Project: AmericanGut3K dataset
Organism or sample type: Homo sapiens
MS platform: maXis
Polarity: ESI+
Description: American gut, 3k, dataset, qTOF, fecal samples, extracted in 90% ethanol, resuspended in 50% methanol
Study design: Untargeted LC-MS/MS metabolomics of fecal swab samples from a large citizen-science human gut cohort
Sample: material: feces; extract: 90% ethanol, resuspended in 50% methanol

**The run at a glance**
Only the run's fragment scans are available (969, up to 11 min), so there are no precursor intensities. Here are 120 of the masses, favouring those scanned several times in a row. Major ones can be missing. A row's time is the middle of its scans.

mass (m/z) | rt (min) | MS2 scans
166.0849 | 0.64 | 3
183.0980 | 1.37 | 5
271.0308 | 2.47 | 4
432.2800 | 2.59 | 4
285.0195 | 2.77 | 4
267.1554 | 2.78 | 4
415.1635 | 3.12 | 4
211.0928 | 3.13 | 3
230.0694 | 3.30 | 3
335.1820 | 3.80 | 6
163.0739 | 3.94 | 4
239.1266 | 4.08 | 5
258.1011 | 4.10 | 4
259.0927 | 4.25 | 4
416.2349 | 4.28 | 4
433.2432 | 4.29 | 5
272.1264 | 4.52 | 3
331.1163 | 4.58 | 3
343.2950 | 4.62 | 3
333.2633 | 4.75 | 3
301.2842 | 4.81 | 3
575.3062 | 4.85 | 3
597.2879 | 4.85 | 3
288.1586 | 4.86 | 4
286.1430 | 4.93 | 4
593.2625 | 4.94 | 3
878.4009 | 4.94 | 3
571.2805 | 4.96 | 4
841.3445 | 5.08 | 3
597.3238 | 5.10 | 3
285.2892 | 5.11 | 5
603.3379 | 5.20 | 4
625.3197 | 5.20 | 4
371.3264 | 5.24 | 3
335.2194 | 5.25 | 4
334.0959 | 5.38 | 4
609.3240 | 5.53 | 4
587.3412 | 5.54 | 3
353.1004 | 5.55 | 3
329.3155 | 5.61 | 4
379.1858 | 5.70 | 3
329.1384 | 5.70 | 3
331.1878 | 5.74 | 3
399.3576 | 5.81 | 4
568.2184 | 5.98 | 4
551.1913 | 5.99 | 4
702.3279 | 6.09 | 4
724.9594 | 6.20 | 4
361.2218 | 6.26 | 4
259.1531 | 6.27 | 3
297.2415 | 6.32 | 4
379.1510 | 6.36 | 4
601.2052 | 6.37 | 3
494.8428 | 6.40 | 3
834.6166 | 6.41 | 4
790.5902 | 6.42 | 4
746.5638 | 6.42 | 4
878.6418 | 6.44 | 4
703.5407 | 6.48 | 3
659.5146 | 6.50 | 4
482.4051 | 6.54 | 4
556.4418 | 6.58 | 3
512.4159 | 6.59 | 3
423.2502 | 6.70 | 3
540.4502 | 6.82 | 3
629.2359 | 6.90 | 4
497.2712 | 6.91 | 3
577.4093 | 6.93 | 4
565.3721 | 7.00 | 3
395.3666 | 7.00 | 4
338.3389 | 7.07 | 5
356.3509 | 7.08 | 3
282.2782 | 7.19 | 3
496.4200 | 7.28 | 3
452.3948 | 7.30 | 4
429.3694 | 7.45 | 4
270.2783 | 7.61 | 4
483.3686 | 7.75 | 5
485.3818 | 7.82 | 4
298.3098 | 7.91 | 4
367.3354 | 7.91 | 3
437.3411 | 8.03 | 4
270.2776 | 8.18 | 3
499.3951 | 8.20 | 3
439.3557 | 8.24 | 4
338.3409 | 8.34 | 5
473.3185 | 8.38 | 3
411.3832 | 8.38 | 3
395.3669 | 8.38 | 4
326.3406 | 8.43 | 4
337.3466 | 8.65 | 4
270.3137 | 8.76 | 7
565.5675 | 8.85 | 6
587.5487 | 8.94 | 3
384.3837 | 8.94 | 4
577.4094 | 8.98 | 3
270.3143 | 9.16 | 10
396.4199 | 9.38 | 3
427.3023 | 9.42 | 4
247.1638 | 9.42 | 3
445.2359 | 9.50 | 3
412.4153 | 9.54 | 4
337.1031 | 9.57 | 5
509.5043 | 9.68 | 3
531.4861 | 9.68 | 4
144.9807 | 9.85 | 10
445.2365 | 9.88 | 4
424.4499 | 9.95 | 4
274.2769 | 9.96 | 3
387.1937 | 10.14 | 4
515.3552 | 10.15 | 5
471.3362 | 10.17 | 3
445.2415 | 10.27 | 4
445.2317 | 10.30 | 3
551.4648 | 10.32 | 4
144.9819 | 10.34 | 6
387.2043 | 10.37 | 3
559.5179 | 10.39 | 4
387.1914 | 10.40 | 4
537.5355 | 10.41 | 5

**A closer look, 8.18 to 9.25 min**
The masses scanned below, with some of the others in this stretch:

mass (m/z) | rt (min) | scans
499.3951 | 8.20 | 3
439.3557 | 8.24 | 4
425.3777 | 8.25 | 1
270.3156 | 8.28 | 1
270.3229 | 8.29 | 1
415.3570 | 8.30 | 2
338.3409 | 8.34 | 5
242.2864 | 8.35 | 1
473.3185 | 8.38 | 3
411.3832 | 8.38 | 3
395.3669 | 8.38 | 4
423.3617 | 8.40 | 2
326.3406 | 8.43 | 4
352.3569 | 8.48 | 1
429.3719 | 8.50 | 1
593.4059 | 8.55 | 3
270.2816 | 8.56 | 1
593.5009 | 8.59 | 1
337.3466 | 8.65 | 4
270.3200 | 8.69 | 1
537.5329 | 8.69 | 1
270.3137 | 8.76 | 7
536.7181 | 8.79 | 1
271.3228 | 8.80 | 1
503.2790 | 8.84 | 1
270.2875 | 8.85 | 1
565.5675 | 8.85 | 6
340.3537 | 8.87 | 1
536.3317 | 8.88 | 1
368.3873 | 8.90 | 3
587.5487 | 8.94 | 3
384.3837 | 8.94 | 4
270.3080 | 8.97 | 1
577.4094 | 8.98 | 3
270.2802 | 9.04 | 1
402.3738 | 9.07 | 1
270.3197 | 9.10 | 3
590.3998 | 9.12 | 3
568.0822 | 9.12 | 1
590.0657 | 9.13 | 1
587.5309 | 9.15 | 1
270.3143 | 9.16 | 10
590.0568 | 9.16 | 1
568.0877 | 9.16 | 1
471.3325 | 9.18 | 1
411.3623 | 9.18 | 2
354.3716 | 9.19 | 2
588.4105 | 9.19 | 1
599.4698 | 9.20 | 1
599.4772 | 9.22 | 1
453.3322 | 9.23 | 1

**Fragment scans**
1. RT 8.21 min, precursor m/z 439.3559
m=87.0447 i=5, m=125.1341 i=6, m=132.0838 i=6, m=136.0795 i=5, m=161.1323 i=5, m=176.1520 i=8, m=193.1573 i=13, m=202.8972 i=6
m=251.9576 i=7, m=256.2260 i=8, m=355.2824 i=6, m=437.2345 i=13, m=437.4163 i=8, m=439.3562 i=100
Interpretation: Ion formula probably C30H47O2+. A better scan would help confirm this.

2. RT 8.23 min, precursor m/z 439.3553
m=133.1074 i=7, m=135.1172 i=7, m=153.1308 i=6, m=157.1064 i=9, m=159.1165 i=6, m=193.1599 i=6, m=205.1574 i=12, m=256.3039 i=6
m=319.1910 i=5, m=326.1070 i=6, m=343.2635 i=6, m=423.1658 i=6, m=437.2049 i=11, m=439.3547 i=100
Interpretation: Ion formula probably C30H47O2+.

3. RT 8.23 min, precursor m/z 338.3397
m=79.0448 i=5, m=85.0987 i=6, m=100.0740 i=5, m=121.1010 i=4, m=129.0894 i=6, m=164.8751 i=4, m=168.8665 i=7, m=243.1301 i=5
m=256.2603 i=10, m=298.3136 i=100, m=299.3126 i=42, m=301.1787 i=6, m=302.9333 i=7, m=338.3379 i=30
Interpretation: Ion formula probably C22H44NO+. A better scan would help confirm this. Some main peaks are unassigned, so the spectrum may be mixed.

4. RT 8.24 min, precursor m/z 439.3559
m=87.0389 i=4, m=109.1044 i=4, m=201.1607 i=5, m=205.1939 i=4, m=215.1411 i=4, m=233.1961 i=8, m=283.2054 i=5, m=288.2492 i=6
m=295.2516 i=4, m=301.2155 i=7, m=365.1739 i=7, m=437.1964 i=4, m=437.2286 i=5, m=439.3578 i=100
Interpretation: Ion formula probably C30H47O2+. A better scan would help confirm this.

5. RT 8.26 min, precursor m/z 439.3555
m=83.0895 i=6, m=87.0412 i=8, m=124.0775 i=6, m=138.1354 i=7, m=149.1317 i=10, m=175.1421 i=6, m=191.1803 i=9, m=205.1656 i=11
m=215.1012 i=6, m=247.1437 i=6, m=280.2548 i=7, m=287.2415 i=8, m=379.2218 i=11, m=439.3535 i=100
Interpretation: Ion formula probably C30H47O2+. A better scan would help confirm this.

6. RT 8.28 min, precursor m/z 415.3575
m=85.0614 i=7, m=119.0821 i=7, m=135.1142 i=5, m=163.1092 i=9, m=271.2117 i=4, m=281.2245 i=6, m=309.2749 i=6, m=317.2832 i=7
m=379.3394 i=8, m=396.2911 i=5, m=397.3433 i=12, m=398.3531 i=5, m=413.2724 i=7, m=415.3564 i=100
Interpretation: Ion C28H47O2+, likely [M+H]+ of C28H46O2; structure open.

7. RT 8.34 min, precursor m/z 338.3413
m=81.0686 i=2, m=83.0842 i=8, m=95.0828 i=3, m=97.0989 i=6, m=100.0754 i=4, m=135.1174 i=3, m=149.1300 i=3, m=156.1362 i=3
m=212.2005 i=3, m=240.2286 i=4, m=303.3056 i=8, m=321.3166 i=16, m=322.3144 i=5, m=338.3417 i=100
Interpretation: Composition C22H44NO+; not identified further. A better scan would help confirm this.

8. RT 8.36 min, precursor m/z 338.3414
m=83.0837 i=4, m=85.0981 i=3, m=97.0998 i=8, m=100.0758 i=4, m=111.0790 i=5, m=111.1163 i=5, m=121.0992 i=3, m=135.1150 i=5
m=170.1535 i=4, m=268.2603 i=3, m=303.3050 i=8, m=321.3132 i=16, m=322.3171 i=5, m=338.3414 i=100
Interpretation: A weak lead: FA 22:1 amide, C22H43NO, [M+H]+. A better scan would help confirm this.
Peak formulas, by exact mass: 338.3414 C22H44NO+ (precursor); 321.3132 C22H41O+ (NH3 lost); 303.3050 C22H39+ (H2O + NH3 lost); 170.1535 C10H20NO+; 111.1163 C8H15+; 100.0758 C5H10NO+

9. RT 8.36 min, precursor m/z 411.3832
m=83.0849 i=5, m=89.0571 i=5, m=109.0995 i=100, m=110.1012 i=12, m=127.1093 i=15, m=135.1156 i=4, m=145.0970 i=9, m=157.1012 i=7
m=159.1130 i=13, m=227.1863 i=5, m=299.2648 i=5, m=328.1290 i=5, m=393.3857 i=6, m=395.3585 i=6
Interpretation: Ion C26H51O3+, likely [M+H]+ of C26H50O3; structure open. Some main peaks are unassigned, so the spectrum may be mixed.

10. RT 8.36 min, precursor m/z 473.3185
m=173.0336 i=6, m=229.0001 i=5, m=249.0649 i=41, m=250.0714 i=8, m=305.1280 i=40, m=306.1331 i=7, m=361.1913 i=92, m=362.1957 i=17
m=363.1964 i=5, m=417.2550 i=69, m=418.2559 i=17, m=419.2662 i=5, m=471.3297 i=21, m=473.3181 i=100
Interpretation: Ion formula probably C31H41N2O2+. A better scan would help confirm this.
Peak formulas, by exact mass: 473.3181 C31H41N2O2+ (precursor); 419.2662 C27H35N2O2+ (C4H6 lost); 417.2550 C27H33N2O2+ (C4H8 lost); 361.1913 C23H25N2O2+; 305.1280 C19H17N2O2+; 249.0649 C15H9N2O2+; 173.0336 C9H5N2O2+

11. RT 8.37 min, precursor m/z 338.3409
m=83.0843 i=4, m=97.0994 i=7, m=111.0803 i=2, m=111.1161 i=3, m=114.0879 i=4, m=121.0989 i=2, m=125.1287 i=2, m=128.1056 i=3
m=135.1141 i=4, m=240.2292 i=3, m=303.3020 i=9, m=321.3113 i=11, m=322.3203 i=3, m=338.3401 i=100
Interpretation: Composition C22H44NO+; not identified further. A better scan would help confirm this.

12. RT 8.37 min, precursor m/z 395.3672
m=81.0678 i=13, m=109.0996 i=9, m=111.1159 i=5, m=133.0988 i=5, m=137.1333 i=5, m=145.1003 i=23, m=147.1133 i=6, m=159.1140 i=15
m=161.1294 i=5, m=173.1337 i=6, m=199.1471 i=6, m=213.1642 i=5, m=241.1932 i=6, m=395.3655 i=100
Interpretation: Composition C29H47+; not identified further. A better scan would help confirm this.

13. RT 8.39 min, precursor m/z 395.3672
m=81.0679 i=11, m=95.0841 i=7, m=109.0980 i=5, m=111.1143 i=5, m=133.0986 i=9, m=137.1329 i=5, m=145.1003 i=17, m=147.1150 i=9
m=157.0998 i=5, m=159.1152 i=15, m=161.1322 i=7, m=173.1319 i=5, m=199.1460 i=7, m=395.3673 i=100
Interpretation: Composition C29H47+; not identified further. A better scan would help confirm this.

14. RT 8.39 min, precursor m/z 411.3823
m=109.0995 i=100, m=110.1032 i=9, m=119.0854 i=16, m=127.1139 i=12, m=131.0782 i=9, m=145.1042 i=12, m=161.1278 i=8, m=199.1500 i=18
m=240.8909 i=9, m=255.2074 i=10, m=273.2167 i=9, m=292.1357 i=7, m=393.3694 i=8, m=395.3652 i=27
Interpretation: Ion formula probably C26H51O3+. Some main peaks are unassigned, so the spectrum may be mixed.

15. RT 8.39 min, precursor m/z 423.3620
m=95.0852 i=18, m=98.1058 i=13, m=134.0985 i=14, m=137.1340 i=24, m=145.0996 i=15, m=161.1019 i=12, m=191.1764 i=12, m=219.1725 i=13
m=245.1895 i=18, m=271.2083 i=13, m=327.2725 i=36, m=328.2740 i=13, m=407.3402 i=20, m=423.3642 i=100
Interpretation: Composition C30H47O+; not identified further. A better scan would help confirm this.

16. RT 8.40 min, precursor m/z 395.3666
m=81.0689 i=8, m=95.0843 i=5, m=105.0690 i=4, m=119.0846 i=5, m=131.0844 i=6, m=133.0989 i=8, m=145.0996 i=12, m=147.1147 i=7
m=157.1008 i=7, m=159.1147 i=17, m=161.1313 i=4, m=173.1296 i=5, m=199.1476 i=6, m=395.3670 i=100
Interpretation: Composition C29H47+; not identified further. A better scan would help confirm this.

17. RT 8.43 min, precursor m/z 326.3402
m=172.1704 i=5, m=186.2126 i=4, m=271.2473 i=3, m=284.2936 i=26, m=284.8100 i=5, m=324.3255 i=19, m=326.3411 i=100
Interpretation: Composition C21H44NO+; not identified further. A better scan would help confirm this.

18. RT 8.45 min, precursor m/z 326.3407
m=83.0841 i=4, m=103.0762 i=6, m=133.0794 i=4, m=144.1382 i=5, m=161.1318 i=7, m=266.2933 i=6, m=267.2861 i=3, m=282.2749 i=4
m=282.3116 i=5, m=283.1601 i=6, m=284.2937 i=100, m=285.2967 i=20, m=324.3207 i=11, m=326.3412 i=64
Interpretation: Composition C21H44NO+; not identified further. A better scan would help confirm this.
Candidates for C21H43NO [M+H]+, with the chance of each: N-propan-2-yloctadecanamide, CCCCCCCCCCCCCCCCCC(=O)NC(C)C, p=10%; 16-methyl-N-propan-2-ylheptadecanamide, CC(C)CCCCCCCCCCCCCCC(=O)NC(C)C, p=5%; other, p=85%
Peak formulas, by exact mass: 326.3412 C21H44NO+ (precursor); 284.2937 C18H38NO+ (C3H6 lost); 144.1382 C8H18NO+

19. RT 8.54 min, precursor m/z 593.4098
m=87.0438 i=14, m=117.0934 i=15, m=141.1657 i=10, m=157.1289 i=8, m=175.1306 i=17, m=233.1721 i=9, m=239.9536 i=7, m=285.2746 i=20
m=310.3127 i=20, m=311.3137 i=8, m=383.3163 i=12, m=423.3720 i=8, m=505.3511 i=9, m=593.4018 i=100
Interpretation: By mass alone: 87.0438 C4H7O2+. No formula scored well. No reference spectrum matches.

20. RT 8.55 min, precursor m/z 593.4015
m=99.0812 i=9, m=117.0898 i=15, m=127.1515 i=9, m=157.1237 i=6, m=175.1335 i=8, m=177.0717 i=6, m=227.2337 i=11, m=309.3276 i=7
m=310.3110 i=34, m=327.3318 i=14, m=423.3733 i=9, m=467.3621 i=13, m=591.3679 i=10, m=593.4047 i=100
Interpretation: By mass alone: 99.0812 C6H11O+. No formula scored well. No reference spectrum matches.

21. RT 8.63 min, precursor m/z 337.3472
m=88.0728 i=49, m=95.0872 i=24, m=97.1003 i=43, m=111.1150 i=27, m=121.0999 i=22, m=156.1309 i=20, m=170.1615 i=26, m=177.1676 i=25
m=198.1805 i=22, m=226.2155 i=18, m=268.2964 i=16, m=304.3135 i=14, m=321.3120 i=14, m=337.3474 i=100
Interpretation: Composition C23H45O+; not identified further. A better scan would help confirm this. Some main peaks are unassigned, so the spectrum may be mixed.

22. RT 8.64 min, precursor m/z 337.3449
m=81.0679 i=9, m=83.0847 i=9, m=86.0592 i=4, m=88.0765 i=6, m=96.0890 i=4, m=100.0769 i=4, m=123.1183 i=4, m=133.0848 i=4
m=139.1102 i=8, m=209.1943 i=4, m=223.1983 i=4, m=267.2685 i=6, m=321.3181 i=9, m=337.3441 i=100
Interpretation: Ion formula probably C23H45O+. A better scan would help confirm this.

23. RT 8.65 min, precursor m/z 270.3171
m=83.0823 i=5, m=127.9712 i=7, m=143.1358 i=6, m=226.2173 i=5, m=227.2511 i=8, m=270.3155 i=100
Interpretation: Ion formula probably C18H40N+. A better scan would help confirm this.

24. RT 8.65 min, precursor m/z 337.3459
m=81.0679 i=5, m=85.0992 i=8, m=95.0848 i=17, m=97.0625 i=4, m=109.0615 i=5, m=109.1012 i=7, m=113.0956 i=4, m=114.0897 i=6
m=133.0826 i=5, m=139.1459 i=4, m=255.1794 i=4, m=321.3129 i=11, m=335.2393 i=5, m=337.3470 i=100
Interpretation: Composition C23H45O+; not identified further. A better scan would help confirm this.

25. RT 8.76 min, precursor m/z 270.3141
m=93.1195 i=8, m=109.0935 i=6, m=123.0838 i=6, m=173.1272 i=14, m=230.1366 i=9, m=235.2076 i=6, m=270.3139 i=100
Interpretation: Composition C18H40N+; not identified further. A better scan would help confirm this.

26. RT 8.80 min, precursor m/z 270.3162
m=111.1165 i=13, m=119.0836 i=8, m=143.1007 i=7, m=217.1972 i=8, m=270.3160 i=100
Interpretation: Composition C18H40N+; not identified further.

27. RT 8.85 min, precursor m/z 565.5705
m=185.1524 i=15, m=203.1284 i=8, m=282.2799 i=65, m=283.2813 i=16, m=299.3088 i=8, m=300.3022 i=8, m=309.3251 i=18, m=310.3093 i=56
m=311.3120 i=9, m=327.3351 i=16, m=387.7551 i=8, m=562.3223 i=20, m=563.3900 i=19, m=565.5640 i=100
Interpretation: [M+H]+ of C36H72N2O2; a weak lead is N-[2-(hexadecanoylamino)ethyl]octadecanamide, CCCCCCCCCCCCCCCCCC(=O)NCCNC(=O)CCCCCCCCCCCCCCC or something close to it. A better scan would help confirm this.
Peak formulas, by exact mass: 565.5640 C36H73N2O2+ (precursor); 327.3351 C20H43N2O+; 310.3093 C20H40NO+; 309.3251 C20H41N2+; 282.2799 C18H36NO+; 185.1524 C11H21O2+

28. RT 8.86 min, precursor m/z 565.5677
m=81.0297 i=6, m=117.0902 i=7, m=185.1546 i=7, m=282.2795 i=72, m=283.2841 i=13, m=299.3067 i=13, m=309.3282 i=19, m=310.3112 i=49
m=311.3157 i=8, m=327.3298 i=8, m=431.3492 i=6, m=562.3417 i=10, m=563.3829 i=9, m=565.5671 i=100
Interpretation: [M+H]+ of C36H72N2O2; probably N-[2-(hexadecanoylamino)ethyl]octadecanamide, CCCCCCCCCCCCCCCCCC(=O)NCCNC(=O)CCCCCCCCCCCCCCC or a near isomer. Class: Fatty Acyls. A better scan would help confirm this.
Peak formulas, by exact mass: 565.5671 C36H73N2O2+ (precursor); 310.3112 C20H40NO+; 299.3067 C18H39N2O+; 282.2795 C18H36NO+; 117.0902 C6H13O2+

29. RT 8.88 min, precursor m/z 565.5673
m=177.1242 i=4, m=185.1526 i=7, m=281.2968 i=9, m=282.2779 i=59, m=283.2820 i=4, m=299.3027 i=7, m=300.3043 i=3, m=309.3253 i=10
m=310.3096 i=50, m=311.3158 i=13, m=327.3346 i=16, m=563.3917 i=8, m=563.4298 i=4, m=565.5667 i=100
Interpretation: [M+H]+ of C36H72N2O2; probably N-[2-(hexadecanoylamino)ethyl]octadecanamide, CCCCCCCCCCCCCCCCCC(=O)NCCNC(=O)CCCCCCCCCCCCCCC or a near isomer.
Peak formulas, by exact mass: 565.5667 C36H73N2O2+ (precursor); 327.3346 C20H43N2O+; 310.3096 C20H40NO+; 309.3253 C20H41N2+; 282.2779 C18H36NO+; 185.1526 C11H21O2+

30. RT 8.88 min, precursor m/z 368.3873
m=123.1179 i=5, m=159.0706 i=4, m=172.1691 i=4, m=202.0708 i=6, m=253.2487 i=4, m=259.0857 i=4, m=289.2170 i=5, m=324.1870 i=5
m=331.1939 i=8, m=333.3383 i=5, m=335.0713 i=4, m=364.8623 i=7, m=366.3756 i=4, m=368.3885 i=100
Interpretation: Ion formula probably C24H50NO+. A better scan would help confirm this.

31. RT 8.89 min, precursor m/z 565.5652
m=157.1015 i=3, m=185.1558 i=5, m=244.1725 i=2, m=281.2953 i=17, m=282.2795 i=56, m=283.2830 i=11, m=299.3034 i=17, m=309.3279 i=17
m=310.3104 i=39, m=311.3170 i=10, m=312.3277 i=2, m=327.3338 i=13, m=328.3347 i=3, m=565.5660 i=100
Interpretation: [M+H]+ of C36H72N2O2; probably N-[2-(hexadecanoylamino)ethyl]octadecanamide, CCCCCCCCCCCCCCCCCC(=O)NCCNC(=O)CCCCCCCCCCCCCCC or a near isomer.
Peak formulas, by exact mass: 565.5660 C36H73N2O2+ (precursor); 310.3104 C20H40NO+; 299.3034 C18H39N2O+; 282.2795 C18H36NO+; 281.2953 C18H37N2+; 157.1015 C12H13+

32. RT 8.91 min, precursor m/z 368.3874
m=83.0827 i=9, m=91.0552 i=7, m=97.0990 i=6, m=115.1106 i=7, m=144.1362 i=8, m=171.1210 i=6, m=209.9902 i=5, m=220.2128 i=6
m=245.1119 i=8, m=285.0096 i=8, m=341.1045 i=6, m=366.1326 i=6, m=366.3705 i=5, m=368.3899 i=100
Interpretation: Ion formula probably C24H50NO+. A better scan would help confirm this.

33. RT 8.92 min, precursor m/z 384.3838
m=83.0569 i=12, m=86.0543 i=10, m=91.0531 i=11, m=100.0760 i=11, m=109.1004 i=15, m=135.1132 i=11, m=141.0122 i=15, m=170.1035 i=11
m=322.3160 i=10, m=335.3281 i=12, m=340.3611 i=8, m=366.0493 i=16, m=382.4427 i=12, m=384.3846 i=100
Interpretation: Ion formula probably C24H50NO2+.

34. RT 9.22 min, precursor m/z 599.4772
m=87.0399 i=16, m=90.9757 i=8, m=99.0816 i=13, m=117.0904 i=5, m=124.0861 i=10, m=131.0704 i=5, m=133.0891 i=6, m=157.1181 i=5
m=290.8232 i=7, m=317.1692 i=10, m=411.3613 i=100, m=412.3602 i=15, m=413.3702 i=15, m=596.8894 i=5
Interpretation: By mass alone: 131.0704 C6H11O3+, 124.0861 C6H10N3+. No formula scored well. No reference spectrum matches.

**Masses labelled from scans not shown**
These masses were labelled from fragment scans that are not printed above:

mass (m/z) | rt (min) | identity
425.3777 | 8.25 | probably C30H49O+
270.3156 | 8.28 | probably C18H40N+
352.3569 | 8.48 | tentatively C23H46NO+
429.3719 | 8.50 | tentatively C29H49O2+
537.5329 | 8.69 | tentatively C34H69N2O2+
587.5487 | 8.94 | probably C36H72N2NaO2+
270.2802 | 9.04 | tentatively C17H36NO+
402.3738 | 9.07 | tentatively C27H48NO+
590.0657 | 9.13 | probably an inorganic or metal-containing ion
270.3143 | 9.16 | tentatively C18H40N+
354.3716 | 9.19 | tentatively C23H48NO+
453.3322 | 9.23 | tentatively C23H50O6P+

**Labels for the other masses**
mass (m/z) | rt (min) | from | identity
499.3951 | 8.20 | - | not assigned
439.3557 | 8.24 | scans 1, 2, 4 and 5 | tentatively C30H47O2+
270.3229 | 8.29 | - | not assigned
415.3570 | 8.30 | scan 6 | probably C28H46O2 [M+H]+
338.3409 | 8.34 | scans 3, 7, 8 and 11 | tentatively FA 22:1 amide, C22H43NO [M+H]+, usually a lab contaminant
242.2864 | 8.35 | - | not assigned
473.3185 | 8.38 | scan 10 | tentatively C31H41N2O2+
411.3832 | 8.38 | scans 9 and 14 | probably C26H50O3 [M+H]+ (the spectrum may be mixed)
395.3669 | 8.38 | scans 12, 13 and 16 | probably C29H47+
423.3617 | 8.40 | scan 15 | probably C30H47O+
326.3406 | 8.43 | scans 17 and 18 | probably C21H44NO+
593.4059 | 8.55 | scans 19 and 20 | not assigned
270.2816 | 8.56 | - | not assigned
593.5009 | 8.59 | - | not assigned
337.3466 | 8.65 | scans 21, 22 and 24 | probably C23H45O+ (the spectrum may be mixed)
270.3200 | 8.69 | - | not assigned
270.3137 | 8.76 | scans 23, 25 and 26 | tentatively C18H40N+
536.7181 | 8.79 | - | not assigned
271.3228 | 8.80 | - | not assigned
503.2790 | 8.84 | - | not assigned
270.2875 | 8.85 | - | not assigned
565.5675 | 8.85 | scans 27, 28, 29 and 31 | likely N-[2-(hexadecanoylamino)ethyl]octadecanamide or an isomer, C36H72N2O2 [M+H]+, usually a lab contaminant
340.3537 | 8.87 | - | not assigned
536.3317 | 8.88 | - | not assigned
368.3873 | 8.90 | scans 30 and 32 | tentatively C24H50NO+
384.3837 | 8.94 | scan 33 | tentatively C24H50NO2+
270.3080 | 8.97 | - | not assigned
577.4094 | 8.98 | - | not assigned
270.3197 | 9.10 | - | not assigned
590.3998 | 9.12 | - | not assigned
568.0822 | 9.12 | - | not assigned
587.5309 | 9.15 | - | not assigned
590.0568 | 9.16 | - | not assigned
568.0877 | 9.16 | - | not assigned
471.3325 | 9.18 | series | likely a PEG-type polymer or detergent, one of a series with steps of C2H4O
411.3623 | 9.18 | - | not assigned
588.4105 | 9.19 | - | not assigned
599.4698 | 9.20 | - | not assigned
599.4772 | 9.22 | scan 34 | not assigned